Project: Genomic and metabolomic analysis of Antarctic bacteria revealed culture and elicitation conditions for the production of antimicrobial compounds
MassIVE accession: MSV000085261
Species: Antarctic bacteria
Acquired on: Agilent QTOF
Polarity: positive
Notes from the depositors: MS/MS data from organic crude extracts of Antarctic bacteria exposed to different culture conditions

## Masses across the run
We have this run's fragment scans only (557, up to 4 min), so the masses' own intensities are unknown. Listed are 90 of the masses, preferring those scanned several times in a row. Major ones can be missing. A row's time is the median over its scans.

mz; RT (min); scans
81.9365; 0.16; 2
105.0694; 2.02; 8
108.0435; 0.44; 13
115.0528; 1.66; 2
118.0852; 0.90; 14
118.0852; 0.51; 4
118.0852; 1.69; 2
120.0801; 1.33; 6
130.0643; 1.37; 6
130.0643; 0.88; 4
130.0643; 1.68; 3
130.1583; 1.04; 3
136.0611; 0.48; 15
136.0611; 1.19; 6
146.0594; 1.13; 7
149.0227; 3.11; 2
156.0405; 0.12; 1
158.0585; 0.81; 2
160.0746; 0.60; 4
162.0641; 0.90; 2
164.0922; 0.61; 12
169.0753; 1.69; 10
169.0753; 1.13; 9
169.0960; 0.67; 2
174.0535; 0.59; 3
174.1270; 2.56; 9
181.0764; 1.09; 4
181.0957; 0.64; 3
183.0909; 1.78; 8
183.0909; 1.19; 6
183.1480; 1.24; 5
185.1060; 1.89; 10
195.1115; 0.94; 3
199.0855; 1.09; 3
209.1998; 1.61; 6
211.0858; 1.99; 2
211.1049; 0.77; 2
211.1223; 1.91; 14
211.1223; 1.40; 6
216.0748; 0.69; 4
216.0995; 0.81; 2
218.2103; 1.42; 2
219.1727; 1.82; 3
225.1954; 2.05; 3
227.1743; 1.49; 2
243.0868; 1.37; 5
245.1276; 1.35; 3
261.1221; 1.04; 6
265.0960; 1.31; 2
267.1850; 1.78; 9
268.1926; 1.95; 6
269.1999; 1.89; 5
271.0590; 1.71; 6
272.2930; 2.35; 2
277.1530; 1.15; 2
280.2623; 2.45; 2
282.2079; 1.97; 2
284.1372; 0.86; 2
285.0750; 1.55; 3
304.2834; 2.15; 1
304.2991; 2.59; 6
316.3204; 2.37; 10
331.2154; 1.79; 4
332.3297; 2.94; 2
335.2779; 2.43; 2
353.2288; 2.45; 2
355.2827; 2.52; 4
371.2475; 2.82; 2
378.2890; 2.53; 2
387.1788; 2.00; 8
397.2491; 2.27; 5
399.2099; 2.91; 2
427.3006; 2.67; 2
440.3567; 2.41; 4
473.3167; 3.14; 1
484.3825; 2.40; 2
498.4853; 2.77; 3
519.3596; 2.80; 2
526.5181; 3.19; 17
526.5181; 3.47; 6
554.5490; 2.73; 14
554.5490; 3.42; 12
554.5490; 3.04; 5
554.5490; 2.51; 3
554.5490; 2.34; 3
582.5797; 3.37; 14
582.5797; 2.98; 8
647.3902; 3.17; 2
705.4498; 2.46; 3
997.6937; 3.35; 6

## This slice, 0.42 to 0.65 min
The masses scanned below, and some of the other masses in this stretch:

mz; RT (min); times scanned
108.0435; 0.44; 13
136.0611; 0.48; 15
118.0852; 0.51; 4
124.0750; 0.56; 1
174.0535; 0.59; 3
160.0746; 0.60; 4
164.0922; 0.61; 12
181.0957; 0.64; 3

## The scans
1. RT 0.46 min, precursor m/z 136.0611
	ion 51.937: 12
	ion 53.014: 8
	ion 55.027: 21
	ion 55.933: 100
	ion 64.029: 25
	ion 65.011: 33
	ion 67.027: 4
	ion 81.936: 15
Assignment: Best ion formula, uncertain: C5H6N5+. Some main peaks are unassigned, so the spectrum may be mixed.

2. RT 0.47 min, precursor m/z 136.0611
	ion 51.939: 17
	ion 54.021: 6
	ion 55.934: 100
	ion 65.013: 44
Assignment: Best ion formula, uncertain: C5H6N5+. Some main peaks are unassigned, so the spectrum may be mixed.

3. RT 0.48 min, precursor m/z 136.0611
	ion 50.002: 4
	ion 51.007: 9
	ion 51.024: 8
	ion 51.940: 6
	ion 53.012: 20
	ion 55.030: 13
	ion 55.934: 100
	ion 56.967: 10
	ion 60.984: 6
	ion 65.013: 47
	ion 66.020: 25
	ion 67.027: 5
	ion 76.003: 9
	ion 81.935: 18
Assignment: Best ion formula, uncertain: C5H6N5+. Some main peaks are unassigned, so the spectrum may be mixed.

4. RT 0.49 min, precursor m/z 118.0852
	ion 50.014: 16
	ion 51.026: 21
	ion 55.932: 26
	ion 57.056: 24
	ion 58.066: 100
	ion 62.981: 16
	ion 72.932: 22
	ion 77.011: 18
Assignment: The ion is C5H12NO2+. This scan alone may not settle the call. Estimated probability 0.98.
Peak assignments: m/z 58.066 C3H8N+ (loss of C2H4O2)

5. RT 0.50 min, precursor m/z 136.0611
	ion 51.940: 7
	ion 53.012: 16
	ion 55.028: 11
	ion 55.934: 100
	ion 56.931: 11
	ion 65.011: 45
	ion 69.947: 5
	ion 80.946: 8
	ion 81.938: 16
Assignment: Best ion formula, uncertain: C5H6N5+. Some main peaks are unassigned, so the spectrum may be mixed.

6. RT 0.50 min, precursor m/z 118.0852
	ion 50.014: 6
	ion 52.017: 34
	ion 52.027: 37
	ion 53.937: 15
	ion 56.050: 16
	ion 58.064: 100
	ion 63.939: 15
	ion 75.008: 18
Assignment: Best ion formula, uncertain: C5H12NO2+. Estimated probability 0.79.
Peak assignments: m/z 52.017 C3H2N+; m/z 56.050 C3H6N+ (loss of C2H6O2); m/z 58.064 C3H8N+ (loss of C2H4O2)

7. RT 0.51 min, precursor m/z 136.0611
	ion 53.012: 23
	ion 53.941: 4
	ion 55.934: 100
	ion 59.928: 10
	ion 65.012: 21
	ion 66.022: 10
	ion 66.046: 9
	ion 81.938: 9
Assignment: Best ion formula, uncertain: C5H6N5+. Some main peaks are unassigned, so the spectrum may be mixed.

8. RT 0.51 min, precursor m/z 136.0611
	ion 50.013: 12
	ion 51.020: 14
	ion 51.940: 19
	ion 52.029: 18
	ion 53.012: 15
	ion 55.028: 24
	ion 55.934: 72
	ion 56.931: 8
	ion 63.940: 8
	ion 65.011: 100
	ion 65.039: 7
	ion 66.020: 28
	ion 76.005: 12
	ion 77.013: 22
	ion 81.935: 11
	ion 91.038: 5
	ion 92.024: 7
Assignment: The ion is C5H6N5+. This scan alone may not settle the call. Some main peaks are unassigned, so the spectrum may be mixed.

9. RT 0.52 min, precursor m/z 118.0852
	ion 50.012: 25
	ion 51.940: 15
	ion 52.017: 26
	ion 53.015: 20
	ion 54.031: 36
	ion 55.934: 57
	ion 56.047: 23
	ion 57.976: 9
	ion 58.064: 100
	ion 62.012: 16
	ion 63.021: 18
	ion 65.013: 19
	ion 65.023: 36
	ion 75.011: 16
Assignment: Best ion formula, uncertain: C5H12NO2+. Some main peaks are unassigned, so the spectrum may be mixed.

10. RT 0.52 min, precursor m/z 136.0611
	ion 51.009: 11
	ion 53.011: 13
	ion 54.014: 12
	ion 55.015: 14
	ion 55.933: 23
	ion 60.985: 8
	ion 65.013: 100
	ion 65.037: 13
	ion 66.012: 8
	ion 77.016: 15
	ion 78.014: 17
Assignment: The ion is C5H6N5+. This scan alone may not settle the call. Estimated probability 0.97.
Peak assignments: m/z 65.013 C3HN2+ (loss of C2H5N3)

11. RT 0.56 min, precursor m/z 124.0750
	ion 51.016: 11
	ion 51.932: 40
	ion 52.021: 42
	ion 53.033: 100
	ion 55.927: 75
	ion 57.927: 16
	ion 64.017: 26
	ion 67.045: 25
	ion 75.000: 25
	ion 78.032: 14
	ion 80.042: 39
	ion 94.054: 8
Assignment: Likely formula C7H9NO ([M+H]+, ion C7H10NO+). Some main peaks are unassigned, so the spectrum may be mixed.

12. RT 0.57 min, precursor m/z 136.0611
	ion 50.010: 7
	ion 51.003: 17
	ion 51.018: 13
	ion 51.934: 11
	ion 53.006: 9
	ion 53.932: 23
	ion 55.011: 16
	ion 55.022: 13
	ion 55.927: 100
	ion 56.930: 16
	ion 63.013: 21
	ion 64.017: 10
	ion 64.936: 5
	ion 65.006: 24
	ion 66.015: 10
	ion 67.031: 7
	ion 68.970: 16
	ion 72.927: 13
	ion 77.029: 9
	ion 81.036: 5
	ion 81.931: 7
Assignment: Best ion formula, uncertain: C5H6N5+. This scan alone may not settle the call. Some main peaks are unassigned, so the spectrum may be mixed.

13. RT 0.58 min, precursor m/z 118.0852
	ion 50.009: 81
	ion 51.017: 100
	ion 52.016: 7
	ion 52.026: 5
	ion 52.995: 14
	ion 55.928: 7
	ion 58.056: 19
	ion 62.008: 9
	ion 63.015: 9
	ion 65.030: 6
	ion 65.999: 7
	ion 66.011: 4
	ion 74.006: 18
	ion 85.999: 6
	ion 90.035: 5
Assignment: The ion is C5H12NO2+. This scan alone may not settle the call. Some main peaks are unassigned, so the spectrum may be mixed.

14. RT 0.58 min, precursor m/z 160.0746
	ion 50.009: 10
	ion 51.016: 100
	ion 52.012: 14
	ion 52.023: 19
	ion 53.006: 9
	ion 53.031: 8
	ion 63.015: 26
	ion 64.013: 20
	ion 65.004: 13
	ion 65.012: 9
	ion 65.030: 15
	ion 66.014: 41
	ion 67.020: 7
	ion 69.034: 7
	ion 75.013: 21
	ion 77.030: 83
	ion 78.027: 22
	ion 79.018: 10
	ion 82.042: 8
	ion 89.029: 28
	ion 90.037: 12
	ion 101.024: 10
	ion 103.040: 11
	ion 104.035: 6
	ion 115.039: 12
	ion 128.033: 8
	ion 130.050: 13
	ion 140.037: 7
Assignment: Best ion formula, uncertain: C10H10NO+. This scan alone may not settle the call. Some main peaks are unassigned, so the spectrum may be mixed.

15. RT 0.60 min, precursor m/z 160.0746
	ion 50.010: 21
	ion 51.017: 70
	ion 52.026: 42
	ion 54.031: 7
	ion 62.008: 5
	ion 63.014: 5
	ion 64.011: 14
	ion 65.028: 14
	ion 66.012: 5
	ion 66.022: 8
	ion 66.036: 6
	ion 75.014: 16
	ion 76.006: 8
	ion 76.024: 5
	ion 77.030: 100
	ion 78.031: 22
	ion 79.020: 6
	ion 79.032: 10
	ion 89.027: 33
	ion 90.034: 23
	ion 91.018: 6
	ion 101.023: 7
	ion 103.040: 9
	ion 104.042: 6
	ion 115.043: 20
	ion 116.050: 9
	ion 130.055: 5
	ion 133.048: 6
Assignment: Best ion formula, uncertain: C10H10NO+. Some main peaks are unassigned, so the spectrum may be mixed.

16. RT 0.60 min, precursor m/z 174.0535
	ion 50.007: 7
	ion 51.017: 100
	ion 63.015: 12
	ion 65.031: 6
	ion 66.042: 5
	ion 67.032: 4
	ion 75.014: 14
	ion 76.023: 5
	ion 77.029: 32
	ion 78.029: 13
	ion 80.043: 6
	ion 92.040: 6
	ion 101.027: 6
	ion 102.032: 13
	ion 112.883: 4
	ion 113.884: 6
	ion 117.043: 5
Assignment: Best ion formula, uncertain: C10H8NO2+. This scan alone may not settle the call. Some main peaks are unassigned, so the spectrum may be mixed.

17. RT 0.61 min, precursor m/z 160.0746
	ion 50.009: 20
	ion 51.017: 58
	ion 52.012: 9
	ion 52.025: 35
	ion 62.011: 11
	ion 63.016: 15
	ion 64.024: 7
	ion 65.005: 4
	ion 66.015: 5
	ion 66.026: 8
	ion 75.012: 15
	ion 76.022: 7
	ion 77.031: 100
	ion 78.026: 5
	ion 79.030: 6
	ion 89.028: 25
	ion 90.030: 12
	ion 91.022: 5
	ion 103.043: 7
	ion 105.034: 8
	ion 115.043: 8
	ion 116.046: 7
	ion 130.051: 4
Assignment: Best ion formula, uncertain: C10H10NO+. This scan alone may not settle the call. Some main peaks are unassigned, so the spectrum may be mixed.

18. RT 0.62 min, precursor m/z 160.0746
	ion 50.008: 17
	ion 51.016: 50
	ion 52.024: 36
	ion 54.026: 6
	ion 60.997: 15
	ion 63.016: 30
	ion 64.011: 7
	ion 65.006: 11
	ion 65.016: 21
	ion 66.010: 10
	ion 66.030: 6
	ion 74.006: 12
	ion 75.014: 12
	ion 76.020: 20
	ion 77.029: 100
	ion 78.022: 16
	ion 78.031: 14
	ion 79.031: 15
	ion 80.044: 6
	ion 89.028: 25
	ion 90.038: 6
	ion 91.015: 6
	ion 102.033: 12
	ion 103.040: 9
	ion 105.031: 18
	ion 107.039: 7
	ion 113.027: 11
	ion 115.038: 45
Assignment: Best ion formula, uncertain: C10H10NO+. Some main peaks are unassigned, so the spectrum may be mixed.

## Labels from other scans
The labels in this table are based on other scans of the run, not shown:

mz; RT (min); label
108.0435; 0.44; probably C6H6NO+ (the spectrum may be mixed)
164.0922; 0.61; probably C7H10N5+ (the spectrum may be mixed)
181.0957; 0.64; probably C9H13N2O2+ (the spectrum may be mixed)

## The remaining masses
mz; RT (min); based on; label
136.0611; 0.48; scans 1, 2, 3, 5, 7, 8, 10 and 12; tentatively C5H6N5+ (the spectrum may be mixed)
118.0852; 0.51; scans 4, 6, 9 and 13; probably C5H12NO2+
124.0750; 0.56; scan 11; probably C7H9NO [M+H]+ (the spectrum may be mixed)
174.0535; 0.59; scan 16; tentatively C10H8NO2+ (the spectrum may be mixed)
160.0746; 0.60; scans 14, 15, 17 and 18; tentatively C10H10NO+ (the spectrum may be mixed)